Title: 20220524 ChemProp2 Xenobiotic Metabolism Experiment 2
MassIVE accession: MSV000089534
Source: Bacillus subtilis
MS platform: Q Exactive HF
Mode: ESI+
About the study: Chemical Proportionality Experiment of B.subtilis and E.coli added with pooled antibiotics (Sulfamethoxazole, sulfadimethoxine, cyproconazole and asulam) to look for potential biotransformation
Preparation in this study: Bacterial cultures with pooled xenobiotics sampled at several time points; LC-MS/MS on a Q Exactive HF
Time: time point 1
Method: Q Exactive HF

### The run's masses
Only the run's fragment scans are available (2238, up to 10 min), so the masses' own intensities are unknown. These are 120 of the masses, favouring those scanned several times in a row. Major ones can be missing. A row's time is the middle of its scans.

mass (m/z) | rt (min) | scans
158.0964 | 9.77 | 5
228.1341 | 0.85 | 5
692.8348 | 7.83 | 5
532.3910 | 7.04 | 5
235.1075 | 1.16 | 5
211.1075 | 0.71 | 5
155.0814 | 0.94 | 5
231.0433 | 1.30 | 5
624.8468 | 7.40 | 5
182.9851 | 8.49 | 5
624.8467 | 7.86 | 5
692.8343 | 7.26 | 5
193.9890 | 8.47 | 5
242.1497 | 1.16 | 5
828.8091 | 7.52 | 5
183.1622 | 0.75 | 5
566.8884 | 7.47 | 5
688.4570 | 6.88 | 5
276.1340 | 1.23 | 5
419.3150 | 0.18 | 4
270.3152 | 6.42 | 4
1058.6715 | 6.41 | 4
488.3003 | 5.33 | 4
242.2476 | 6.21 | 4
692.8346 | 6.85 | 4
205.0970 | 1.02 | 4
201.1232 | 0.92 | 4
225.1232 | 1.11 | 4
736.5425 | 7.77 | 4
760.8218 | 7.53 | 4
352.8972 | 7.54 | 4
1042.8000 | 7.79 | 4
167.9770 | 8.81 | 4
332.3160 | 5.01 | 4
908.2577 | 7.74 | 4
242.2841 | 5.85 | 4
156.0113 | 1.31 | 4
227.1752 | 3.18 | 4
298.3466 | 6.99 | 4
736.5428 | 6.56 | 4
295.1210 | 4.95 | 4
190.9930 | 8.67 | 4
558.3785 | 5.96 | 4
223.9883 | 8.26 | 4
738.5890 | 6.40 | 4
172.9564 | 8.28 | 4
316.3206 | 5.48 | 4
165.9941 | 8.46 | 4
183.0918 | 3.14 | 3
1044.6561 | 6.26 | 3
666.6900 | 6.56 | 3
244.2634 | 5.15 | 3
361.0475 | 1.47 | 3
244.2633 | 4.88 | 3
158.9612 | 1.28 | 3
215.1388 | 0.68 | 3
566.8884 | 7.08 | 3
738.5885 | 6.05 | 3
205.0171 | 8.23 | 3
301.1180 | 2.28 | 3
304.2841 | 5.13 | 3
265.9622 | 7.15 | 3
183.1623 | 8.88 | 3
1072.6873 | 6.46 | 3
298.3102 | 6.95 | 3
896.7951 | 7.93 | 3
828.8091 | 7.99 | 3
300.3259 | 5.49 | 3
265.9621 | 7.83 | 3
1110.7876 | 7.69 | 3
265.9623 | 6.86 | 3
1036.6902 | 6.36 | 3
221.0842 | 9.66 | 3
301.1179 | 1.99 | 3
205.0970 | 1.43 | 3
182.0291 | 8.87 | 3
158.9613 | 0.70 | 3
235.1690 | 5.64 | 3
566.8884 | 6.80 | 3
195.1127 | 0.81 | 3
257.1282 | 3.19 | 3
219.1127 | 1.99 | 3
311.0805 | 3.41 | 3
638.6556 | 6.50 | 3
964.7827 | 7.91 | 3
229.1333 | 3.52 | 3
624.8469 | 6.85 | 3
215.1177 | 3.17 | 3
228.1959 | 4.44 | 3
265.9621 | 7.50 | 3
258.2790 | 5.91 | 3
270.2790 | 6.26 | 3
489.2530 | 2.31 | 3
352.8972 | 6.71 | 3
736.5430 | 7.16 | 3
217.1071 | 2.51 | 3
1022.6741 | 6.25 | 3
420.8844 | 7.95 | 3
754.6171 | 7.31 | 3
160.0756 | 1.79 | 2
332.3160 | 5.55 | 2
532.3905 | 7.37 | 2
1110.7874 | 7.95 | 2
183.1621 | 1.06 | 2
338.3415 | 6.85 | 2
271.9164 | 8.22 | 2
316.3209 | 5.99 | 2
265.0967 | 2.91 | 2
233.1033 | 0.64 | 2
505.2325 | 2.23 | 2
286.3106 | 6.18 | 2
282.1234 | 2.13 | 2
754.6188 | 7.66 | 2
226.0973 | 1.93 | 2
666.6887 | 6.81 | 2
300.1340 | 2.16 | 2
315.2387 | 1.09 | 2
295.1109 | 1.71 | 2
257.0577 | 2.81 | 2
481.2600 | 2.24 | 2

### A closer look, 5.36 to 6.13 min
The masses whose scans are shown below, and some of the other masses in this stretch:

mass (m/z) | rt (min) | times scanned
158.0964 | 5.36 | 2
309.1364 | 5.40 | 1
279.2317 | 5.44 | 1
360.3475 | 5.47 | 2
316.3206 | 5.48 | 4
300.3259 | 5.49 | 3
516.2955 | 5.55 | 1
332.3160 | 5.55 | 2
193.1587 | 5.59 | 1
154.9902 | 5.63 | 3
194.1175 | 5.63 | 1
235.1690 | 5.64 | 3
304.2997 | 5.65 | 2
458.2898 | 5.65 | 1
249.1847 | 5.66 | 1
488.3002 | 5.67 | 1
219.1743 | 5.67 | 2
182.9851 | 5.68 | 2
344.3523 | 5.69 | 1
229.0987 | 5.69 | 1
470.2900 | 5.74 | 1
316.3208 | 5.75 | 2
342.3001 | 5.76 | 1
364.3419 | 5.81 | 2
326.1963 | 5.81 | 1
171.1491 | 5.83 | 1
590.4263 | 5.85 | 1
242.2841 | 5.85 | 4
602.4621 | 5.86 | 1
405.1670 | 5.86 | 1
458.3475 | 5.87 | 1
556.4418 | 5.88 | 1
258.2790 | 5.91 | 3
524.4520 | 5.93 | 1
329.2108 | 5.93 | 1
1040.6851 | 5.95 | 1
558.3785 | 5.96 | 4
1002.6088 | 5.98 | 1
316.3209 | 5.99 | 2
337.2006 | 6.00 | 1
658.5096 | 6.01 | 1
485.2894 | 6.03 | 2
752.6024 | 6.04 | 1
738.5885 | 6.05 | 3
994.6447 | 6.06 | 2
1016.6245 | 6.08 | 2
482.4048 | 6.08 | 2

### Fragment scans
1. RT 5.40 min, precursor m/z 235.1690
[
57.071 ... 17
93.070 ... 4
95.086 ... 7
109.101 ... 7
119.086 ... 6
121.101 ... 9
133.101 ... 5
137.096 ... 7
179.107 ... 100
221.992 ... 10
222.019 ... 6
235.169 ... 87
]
Precursor loses C4H8 to 179.107. Likely 3,5-Ditert-butyl-4-hydroxybenzaldehyde, CC(C)(C)c1cc(C=O)cc(C(C)(C)C)c1O (C15H22O2, [M+H]+).
Chance of each structure for C15H22O2 [M+H]+:
  3,5-Ditert-butyl-4-hydroxybenzaldehyde, CC(C)(C)c1cc(C=O)cc(C(C)(C)C)c1O, p=0.83
  3,5-Di-tert-butylsalicylaldehyde, CC(C)(C)c1cc(C=O)c(O)c(C(C)(C)C)c1, p=0.06
  something else, p=0.11

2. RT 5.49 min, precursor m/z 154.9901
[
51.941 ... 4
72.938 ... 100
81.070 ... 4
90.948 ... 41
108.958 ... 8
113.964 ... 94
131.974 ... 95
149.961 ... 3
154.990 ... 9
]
Likely inorganic or metal-containing ion.

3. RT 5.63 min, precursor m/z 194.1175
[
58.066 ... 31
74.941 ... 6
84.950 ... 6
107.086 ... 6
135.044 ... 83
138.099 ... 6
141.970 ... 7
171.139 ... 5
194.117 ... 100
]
Precursor loses C3H9N to 135.044. Tentatively (4-carboxyphenyl)methyl-trimethylazanium, C[N+](C)(C)Cc1ccc(C(=O)O)cc1 (C11H16NO2, [M]+).
Chance of each structure for C11H16NO2 [M]+:
  (4-carboxyphenyl)methyl-trimethylazanium, C[N+](C)(C)Cc1ccc(C(=O)O)cc1, p=0.55
  (3-carboxyphenyl)methyl-trimethylazanium, C[N+](C)(C)Cc1cccc(C(=O)O)c1, p=0.06
  something else, p=0.39

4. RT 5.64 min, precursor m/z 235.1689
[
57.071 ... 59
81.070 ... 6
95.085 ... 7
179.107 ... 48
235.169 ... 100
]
Precursor loses C4H8 to 179.107. Likely 3,5-Ditert-butyl-4-hydroxybenzaldehyde, CC(C)(C)c1cc(C=O)cc(C(C)(C)C)c1O (C15H22O2, [M+H]+).
Chance of each structure for C15H22O2 [M+H]+:
  3,5-Ditert-butyl-4-hydroxybenzaldehyde, CC(C)(C)c1cc(C=O)cc(C(C)(C)C)c1O, p=0.88
  3,5-Di-tert-butylsalicylaldehyde, CC(C)(C)c1cc(C=O)c(O)c(C(C)(C)C)c1, p=0.06
  something else, p=0.06

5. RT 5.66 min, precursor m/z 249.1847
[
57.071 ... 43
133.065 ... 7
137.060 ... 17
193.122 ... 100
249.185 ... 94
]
Precursor loses C4H8 to 193.122. Likely 3',5'-Bis(tert-butyl)-4'-hydroxyacetophenone, CC(=O)c1cc(C(C)(C)C)c(O)c(C(C)(C)C)c1 (C16H24O2, [M+H]+).
Chance of each structure for C16H24O2 [M+H]+:
  3',5'-Bis(tert-butyl)-4'-hydroxyacetophenone, CC(=O)c1cc(C(C)(C)C)c(O)c(C(C)(C)C)c1, p=0.76
  1-(3,5-ditert-butyl-2-hydroxyphenyl)ethanone, CC(=O)c1cc(C(C)(C)C)cc(C(C)(C)C)c1O, p=0.03
  7-tert-butyl-2,2,8-trimethyl-3,4-dihydrochromen-6-ol, Cc1c2c(cc(O)c1C(C)(C)C)CCC(C)(C)O2, p=0.03
  something else, p=0.18

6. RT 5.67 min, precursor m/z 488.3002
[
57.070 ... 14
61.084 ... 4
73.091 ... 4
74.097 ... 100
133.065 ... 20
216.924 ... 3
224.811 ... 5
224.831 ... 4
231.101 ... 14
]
Low-mass fragments fit 74.097 C4H12N+, 57.070 C4H9+. Ranked ion formulas (unconfirmed): C28H42NO6+, score 0.79.

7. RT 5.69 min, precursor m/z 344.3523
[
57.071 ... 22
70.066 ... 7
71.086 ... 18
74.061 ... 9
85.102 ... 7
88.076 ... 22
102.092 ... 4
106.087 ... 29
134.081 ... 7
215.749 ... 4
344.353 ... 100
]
The ion is C21H46NO2+.

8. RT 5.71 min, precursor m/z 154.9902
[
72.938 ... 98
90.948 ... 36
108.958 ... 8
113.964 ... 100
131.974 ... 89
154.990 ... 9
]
Likely inorganic or metal-containing ion.

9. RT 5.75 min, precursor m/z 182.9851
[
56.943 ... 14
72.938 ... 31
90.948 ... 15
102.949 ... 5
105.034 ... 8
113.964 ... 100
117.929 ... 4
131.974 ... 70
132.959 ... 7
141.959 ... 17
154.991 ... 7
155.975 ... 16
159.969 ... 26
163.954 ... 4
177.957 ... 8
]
Likely inorganic or metal-containing ion.

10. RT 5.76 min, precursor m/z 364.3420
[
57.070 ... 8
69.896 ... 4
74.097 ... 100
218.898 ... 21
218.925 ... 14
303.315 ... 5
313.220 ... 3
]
Low-mass fragments fit 74.097 C4H12N+, 57.070 C4H9+.

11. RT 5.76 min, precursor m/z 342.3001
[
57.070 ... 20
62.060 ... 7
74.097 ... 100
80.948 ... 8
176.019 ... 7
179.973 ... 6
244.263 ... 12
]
C20H40NO3+; most likely C20H39NO3 as [M+H]+. No structure assigned.

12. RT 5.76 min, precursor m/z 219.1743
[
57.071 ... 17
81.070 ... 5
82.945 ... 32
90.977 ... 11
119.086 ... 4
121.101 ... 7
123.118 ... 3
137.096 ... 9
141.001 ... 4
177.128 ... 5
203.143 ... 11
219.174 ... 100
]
Precursor loses C3H6 to 177.128. The ion is C15H23O+.

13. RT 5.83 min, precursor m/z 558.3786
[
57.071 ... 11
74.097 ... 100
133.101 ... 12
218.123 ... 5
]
Low-mass fragments fit 133.101 C10H13+, 74.097 C4H12N+. Ranked ion formulas (unconfirmed): C33H52NO6+, score 0.86.

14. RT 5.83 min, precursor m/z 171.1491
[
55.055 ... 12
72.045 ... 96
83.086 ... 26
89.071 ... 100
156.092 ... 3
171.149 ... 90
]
C9H19N2O+; most likely C9H18N2O as [M+H]+. No structure assigned.
Chance of each structure for C9H18N2O [M+H]+:
  3-Cyclohexyl-1,1-dimethylurea, CN(C)C(=O)NC1CCCCC1, p=0.28
  something else, p=0.72

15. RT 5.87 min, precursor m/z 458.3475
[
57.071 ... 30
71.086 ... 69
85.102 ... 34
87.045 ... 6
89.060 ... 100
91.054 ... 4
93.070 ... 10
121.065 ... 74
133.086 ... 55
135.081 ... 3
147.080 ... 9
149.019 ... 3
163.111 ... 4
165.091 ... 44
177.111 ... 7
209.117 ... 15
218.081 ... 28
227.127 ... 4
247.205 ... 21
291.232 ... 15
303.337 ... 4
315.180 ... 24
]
The ion is C25H48NO6+.

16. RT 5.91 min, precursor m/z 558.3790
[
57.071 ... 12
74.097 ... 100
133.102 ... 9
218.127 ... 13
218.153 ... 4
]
Low-mass fragments fit 133.102 C10H13+, 74.097 C4H12N+.

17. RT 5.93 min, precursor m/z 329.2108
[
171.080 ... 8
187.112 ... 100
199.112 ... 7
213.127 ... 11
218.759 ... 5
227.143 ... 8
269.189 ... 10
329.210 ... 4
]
The ion is C21H29O3+.

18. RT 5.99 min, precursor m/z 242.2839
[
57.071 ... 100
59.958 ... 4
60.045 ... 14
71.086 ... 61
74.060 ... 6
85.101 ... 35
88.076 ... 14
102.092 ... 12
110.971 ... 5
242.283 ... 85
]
The ion is C16H36N+. Likely class: Organonitrogen compounds.

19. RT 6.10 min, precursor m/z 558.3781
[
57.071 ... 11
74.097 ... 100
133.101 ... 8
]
Low-mass fragments fit 133.101 C10H13+, 74.097 C4H12N+. Ranked ion formulas (unconfirmed): C33H52NO6+, score 0.83.

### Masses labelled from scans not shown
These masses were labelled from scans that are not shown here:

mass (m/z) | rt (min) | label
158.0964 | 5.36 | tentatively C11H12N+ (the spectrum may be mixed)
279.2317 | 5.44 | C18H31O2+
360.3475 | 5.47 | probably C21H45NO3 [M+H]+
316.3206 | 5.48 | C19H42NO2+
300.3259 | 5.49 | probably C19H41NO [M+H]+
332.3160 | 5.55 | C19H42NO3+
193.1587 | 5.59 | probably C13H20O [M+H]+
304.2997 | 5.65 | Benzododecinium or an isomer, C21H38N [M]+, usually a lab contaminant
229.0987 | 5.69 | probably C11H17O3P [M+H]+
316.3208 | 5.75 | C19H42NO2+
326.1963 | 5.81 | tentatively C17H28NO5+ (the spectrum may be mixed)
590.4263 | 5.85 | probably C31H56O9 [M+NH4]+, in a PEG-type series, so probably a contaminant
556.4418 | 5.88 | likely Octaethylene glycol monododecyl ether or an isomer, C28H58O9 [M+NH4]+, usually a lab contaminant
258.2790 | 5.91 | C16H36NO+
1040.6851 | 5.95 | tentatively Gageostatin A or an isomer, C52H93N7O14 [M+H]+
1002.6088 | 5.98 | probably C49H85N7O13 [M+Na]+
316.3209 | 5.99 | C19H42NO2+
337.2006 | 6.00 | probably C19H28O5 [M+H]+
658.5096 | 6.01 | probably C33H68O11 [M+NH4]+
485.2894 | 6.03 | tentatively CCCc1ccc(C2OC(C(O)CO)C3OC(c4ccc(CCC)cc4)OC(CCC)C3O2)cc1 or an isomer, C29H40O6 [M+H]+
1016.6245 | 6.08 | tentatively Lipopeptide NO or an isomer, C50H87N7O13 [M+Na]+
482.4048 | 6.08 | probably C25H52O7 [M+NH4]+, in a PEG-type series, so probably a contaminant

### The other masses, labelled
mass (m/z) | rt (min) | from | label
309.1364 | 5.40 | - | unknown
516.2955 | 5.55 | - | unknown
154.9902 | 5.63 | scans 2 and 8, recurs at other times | probably an inorganic or metal-containing ion (perhaps background, or a peak's tail)
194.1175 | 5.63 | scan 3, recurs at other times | tentatively (4-carboxyphenyl)methyl-trimethylazanium, C11H16NO2 [M]+, usually a lab contaminant (perhaps background, or a peak's tail)
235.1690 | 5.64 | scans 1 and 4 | likely 3,5-Ditert-butyl-4-hydroxybenzaldehyde, C15H22O2 [M+H]+, usually a lab contaminant
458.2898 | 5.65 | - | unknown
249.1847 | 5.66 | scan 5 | likely 3',5'-Bis(tert-butyl)-4'-hydroxyacetophenone, C16H24O2 [M+H]+, usually a lab contaminant
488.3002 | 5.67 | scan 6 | unknown
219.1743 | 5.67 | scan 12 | C15H23O+
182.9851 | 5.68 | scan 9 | probably an inorganic or metal-containing ion
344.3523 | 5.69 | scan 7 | C21H46NO2+
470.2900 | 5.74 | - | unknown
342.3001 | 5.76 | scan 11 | probably C20H39NO3 [M+H]+
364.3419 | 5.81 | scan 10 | unknown
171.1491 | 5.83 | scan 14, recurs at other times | probably C9H18N2O [M+H]+ (perhaps background, or a peak's tail)
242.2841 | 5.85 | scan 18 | C16H36N+
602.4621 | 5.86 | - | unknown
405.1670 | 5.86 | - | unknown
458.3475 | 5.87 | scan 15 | C25H48NO6+, in a PEG-type series, so probably a contaminant
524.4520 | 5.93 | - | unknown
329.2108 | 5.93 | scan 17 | C21H29O3+
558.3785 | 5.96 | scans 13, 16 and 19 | unknown
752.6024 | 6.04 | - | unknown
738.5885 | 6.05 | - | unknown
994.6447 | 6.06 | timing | probably [M+H]+ of the molecule that gives 1016.6245 (tentatively Lipopeptide NO or an isomer)

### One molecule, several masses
- At 6.08 min, 2 masses probably come from one molecule, tentatively Lipopeptide NO or an isomer (C50H87N7O13): 1016.6245 [M+Na]+ and 994.6447 [M+H]+.